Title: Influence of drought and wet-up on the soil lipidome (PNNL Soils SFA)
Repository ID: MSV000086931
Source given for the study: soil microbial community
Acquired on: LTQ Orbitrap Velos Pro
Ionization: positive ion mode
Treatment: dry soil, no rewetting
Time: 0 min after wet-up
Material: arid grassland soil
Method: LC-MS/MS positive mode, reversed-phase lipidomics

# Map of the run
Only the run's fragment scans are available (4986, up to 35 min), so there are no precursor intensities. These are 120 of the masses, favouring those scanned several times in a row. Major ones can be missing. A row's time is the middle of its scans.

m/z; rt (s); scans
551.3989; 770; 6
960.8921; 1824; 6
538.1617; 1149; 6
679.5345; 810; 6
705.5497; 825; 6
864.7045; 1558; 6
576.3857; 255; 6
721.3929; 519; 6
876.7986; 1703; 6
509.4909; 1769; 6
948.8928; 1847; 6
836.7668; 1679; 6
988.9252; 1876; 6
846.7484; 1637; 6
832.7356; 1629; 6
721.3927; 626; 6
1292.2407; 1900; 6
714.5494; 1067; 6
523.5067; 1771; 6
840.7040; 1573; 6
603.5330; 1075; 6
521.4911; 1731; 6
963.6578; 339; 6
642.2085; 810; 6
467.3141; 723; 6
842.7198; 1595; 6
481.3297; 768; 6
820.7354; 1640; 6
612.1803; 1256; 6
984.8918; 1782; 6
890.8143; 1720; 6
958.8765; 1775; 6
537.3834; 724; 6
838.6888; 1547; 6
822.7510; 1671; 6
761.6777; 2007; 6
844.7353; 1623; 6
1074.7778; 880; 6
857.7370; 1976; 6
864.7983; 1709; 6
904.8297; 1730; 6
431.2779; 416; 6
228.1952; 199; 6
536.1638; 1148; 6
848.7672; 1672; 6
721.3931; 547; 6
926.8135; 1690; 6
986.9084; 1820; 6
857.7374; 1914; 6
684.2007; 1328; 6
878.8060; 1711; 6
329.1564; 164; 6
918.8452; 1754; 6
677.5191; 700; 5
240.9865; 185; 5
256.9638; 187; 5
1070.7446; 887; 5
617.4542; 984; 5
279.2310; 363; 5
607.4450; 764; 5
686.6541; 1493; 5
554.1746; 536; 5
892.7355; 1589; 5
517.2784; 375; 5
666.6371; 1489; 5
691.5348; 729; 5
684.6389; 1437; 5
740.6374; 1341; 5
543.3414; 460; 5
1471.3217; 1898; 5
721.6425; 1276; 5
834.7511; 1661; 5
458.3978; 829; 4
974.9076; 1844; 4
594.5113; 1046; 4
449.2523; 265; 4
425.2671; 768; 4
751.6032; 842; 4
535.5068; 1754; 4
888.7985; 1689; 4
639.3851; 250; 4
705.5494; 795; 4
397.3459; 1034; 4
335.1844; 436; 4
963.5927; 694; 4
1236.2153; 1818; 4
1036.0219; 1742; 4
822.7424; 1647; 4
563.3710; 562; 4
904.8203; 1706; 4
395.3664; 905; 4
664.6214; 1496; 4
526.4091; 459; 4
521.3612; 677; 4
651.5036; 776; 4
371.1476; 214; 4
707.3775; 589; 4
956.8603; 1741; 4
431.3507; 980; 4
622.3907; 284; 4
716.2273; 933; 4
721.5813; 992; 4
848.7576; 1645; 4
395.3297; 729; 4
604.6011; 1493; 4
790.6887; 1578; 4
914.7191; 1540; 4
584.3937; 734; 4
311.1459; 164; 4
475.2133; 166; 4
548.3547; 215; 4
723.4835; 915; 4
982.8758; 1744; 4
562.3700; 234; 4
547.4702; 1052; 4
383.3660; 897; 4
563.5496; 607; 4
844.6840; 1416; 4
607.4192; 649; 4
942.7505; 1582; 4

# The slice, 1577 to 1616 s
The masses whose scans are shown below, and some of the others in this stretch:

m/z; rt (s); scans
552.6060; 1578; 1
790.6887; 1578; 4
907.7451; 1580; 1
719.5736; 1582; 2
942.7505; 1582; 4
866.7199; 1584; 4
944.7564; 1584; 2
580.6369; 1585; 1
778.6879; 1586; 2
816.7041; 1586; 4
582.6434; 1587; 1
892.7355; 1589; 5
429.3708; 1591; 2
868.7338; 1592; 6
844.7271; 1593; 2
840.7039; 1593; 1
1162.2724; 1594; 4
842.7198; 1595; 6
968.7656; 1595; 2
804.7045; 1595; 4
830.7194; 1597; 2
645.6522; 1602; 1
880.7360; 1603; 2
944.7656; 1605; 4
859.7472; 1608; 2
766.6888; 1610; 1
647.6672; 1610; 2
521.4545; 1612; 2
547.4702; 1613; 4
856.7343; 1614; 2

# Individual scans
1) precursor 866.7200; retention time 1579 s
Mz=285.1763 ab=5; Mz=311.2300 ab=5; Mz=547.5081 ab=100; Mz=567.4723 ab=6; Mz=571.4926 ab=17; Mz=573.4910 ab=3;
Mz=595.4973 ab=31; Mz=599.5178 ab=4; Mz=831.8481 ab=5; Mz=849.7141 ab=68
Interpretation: Composition C55H96NO6+; not identified further. Estimated probability 0.98. Class: Glycerolipids. This scan alone may not settle the call.
Peak assignments: 547.5081 C36H67O3+ | 571.4926 C34H67O6+ | 849.7141 C55H95NO5+•

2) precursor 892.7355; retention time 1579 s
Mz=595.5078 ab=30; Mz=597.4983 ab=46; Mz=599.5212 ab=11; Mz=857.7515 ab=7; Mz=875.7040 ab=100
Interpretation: Tentative composition C57H98NO6+. This scan alone may not settle the call.

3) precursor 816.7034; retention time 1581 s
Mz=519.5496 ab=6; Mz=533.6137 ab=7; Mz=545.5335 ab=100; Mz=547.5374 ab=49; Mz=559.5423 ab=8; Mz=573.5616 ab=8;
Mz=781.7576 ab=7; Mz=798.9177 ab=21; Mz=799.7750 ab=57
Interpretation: Tentative composition C51H94NO6+. This scan alone may not settle the call.

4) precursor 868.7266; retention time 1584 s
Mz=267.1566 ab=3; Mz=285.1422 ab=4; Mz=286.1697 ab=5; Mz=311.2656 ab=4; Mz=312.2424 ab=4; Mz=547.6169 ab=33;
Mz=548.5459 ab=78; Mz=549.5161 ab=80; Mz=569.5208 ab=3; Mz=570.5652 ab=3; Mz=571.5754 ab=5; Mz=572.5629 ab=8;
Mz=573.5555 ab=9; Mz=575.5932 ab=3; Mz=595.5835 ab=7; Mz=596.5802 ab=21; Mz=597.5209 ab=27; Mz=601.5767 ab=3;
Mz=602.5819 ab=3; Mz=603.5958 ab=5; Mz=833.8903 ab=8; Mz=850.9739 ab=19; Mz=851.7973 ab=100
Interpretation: Tentative composition C55H96NO6+. What was isolated is the M+2 isotope of that ion.

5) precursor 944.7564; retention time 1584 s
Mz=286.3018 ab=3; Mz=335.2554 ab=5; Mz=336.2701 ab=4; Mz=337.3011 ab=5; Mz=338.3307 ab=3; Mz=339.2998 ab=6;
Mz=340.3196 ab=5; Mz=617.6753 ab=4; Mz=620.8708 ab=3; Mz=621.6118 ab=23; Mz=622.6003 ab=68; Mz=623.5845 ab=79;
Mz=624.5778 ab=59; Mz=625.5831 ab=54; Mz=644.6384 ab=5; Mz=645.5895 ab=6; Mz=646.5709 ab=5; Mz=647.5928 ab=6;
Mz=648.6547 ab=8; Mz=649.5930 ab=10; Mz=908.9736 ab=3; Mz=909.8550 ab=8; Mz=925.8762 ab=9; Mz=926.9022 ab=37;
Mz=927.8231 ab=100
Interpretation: Tentative composition C61H100NO6+. What was isolated is the M+2 isotope of that ion.

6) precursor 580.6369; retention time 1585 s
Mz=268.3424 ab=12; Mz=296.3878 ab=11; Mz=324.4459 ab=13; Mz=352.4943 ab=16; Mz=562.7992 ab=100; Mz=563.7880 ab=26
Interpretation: Likely inorganic or metal-containing ion. This scan alone may not settle the call. Estimated probability 0.78.

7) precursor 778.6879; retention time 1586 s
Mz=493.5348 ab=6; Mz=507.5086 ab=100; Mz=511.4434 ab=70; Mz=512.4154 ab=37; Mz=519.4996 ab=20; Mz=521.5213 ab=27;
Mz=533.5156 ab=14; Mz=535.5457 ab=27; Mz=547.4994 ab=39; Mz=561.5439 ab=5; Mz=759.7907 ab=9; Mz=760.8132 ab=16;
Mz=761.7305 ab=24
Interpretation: Composition C48H92NO6+; not identified further. This scan alone may not settle the call.

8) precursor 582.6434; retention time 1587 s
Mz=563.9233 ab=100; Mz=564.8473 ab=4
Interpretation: Likely inorganic or metal-containing ion. This scan alone may not settle the call. Estimated probability 0.78.

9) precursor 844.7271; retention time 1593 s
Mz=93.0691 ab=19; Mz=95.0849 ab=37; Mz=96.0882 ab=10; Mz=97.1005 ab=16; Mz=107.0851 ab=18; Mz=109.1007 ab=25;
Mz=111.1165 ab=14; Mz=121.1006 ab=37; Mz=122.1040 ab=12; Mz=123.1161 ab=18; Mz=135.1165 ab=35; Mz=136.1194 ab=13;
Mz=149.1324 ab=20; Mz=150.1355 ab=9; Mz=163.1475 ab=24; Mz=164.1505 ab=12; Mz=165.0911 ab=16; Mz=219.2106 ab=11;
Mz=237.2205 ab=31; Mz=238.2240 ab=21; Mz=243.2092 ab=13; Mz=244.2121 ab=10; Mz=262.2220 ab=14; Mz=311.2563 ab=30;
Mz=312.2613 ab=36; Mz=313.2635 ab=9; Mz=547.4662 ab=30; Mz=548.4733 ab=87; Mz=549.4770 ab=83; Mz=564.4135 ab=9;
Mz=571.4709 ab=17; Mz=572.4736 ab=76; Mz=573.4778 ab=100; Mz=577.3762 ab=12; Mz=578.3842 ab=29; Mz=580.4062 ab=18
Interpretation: Tentative composition C53H96NO6+. What was isolated is the M+2 isotope of that ion.

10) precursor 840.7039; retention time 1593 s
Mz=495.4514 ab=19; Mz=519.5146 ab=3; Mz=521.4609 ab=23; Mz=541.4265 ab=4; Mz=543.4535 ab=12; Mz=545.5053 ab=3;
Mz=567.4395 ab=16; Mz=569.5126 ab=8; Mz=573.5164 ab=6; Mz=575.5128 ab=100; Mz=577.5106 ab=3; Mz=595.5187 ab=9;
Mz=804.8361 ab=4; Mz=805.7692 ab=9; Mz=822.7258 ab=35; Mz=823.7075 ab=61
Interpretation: Tentative composition C53H94NO6+.

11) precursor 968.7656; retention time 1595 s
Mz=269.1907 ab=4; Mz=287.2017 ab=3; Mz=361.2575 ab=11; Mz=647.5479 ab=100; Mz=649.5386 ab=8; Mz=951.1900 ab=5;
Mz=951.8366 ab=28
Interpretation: Tentative composition C63H102NO6+. Estimated probability 0.64.
Peak assignments: 361.2575 C19H37O6+ | 647.5479 C40H73NO5+• | 649.5386 C40H73O6+

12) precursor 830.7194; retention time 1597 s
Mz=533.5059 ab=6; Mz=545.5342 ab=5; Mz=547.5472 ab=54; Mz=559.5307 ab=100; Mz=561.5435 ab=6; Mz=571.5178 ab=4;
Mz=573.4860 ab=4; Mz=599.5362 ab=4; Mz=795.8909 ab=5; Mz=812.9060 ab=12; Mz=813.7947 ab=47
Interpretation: Tentative composition C52H96NO6+.

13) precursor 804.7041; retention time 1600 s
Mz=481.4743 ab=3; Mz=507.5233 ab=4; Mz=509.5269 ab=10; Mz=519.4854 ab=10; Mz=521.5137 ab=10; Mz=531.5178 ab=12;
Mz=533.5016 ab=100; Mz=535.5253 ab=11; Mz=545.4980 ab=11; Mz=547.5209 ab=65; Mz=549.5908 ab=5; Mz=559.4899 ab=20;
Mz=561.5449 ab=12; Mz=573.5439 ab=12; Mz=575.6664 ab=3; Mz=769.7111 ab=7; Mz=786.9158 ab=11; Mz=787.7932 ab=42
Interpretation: Composition C50H94NO6+; not identified further. This scan alone may not settle the call.

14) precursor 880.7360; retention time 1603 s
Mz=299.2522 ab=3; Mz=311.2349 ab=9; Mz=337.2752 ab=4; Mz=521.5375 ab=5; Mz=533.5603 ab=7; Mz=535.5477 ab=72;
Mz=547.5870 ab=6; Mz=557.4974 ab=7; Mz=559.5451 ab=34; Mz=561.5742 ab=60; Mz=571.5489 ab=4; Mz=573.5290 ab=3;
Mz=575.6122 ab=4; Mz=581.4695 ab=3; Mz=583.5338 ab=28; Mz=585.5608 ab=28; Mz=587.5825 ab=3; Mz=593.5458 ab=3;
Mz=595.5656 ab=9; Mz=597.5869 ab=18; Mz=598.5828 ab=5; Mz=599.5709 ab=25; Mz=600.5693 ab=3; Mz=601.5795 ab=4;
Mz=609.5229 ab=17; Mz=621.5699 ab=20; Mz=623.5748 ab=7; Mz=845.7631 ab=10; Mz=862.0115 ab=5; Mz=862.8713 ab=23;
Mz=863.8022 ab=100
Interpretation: Tentative composition C56H98NO6+.

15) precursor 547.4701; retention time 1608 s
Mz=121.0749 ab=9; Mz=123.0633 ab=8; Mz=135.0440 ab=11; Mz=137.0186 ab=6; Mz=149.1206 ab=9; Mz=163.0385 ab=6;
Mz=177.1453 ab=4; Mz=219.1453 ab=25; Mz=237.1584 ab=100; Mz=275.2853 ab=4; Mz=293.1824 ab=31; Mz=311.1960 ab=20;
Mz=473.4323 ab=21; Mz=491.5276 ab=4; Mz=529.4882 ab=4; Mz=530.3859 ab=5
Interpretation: Composition C35H63O4+; not identified further. This scan alone may not settle the call. Some main peaks are unassigned, so the spectrum may be mixed.

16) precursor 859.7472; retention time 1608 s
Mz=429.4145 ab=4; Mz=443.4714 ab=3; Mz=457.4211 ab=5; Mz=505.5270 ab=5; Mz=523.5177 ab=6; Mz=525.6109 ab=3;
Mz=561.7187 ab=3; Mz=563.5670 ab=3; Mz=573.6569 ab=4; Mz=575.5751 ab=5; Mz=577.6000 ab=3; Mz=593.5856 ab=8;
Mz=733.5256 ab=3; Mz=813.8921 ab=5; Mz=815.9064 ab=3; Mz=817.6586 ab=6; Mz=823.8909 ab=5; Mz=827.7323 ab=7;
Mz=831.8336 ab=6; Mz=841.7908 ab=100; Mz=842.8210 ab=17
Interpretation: Tentative composition C53H99N2O6+. Another ion of the same compound would help confirm this.

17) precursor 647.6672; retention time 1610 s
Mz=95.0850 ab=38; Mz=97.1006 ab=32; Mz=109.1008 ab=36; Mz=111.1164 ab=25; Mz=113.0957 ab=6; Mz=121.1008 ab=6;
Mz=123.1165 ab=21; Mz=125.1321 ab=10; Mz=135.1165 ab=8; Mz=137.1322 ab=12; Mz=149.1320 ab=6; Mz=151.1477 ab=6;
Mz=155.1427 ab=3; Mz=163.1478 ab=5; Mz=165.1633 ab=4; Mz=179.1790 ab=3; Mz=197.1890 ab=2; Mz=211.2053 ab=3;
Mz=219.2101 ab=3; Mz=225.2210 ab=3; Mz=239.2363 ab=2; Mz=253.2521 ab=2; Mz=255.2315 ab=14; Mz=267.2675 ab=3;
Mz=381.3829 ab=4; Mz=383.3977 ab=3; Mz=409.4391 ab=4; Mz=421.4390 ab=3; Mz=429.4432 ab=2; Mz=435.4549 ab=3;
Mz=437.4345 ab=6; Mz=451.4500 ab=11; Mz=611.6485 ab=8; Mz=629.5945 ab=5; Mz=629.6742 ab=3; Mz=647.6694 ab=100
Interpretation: Composition C44H87O2+; not identified further. Estimated probability 0.92.
Peak assignments: 95.0850 C7H11+ | 97.1006 C7H13+ | 109.1008 C8H13+ | 111.1164 C8H15+ | 113.0957 C7H13O+ | 121.1008 C9H13+ | 123.1165 C9H15+ | 125.1321 C9H17+ | 135.1165 C10H15+ | 137.1322 C10H17+ | 149.1320 C11H17+ | 151.1477 C11H19+ | 155.1427 C10H19O+ | 163.1478 C12H19+ | 165.1633 C12H21+ | 179.1790 C13H23+ | 197.1890 C13H25O+ | 211.2053 C14H27O+ | 219.2101 C16H27+ | 225.2210 C15H29O+ | 239.2363 C16H31O+ | 253.2521 C17H33O+ | 255.2315 C16H31O2+ | 267.2675 C18H35O+ | 409.4391 C28H57O+ | 421.4390 C29H57O+ | 435.4549 C30H59O+ | 437.4345 C29H57O2+ | 451.4500 C30H59O2+ | 611.6485 C44H83+ (loss of 2 H2O) | 647.6694 precursor

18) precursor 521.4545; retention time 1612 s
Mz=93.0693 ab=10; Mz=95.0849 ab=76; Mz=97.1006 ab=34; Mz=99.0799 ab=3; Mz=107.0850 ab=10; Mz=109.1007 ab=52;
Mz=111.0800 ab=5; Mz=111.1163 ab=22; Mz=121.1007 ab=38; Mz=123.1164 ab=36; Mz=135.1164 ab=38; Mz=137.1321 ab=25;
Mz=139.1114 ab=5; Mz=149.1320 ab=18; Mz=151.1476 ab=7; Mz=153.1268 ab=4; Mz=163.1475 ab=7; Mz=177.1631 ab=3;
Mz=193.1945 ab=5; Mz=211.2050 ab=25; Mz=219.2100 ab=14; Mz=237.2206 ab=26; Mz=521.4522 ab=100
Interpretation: Composition C33H61O4+; not identified further. Estimated probability 1.00. Class: Glycerolipids.
Peak assignments: 93.0693 C7H9+ | 95.0849 C7H11+ | 97.1006 C7H13+ | 99.0799 C6H11O+ | 107.0850 C8H11+ | 109.1007 C8H13+ | 111.0800 C7H11O+ | 111.1163 C8H15+ | 121.1007 C9H13+ | 123.1164 C9H15+ | 135.1164 C10H15+ | 137.1321 C10H17+ | 139.1114 C9H15O+ | 149.1320 C11H17+ | 151.1476 C11H19+ | 153.1268 C10H17O+ | 163.1475 C12H19+ | 177.1631 C13H21+ | 193.1945 C14H25+ | 211.2050 C14H27O+ | 219.2100 C16H27+ | 237.2206 C16H29O+ | 521.4522 precursor

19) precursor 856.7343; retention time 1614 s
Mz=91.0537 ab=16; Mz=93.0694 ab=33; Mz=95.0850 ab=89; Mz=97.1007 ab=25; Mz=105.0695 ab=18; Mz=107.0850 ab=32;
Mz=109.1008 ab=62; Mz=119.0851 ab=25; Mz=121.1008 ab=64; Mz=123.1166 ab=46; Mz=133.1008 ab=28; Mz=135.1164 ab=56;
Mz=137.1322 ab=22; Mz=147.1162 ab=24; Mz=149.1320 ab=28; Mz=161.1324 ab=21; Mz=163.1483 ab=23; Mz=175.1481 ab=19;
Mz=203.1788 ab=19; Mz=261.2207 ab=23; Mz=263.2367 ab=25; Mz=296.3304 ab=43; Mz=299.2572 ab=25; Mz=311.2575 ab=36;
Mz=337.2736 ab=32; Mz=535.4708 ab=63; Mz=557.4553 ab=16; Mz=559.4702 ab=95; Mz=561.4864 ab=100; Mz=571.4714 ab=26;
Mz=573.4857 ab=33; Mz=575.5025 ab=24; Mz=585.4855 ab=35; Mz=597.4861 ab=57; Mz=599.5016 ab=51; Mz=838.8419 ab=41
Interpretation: Composition C54H98NO6+; not identified further. Estimated probability 1.00. Class: Glycerolipids.
Peak assignments: 91.0537 C7H7+ | 93.0694 C7H9+ | 95.0850 C7H11+ | 97.1007 C7H13+ | 105.0695 C8H9+ | 107.0850 C8H11+ | 109.1008 C8H13+ | 119.0851 C9H11+ | 121.1008 C9H13+ | 123.1166 C9H15+ | 133.1008 C10H13+ | 135.1164 C10H15+ | 137.1322 C10H17+ | 147.1162 C11H15+ | 149.1320 C11H17+ | 161.1324 C12H17+ | 163.1483 C12H19+ | 175.1481 C13H19+ | 203.1788 C15H23+ | 261.2207 C18H29O+ | 263.2367 C18H31O+ | 296.3304 C20H42N+ | 299.2572 C18H35O3+ | 311.2575 C19H35O3+ | 337.2736 C21H37O3+ | 535.4708 C34H63O4+ | 557.4553 C36H61O4+ | 559.4702 C36H63O4+ | 561.4864 C36H65O4+ | 571.4714 C37H63O4+ | 573.4857 C37H65O4+ | 575.5025 C37H67O4+ | 585.4855 C38H65O4+ | 597.4861 C39H65O4+ | 599.5016 C39H67O4+

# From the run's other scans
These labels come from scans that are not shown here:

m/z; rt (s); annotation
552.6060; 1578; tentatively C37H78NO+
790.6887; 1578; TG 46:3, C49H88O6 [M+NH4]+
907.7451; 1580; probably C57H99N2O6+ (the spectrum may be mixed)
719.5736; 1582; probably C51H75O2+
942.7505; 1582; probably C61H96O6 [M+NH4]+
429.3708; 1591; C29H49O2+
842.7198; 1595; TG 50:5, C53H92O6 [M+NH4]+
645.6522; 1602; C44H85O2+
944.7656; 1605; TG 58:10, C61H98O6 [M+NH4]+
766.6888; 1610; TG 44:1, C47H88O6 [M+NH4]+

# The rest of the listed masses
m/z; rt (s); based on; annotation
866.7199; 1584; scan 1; probably C55H96NO6+
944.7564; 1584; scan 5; perhaps an isotope peak of C61H100NO6+
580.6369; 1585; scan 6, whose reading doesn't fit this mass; unknown
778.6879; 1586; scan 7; probably C48H92NO6+
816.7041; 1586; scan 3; tentatively C51H94NO6+
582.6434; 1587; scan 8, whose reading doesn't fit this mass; unknown
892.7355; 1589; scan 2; tentatively C57H98NO6+
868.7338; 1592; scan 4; perhaps an isotope peak of C55H96NO6+
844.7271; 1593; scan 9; perhaps an isotope peak of C53H96NO6+
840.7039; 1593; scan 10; tentatively C53H94NO6+
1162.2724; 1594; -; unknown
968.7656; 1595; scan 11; tentatively C63H102NO6+
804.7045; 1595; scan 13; probably C50H94NO6+
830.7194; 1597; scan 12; tentatively C52H96NO6+
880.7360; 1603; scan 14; tentatively C56H98NO6+
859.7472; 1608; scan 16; tentatively C53H99N2O6+
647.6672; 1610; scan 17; C44H87O2+
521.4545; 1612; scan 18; C33H61O4+
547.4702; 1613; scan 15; probably C35H63O4+ (the spectrum may be mixed)
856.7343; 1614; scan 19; C54H98NO6+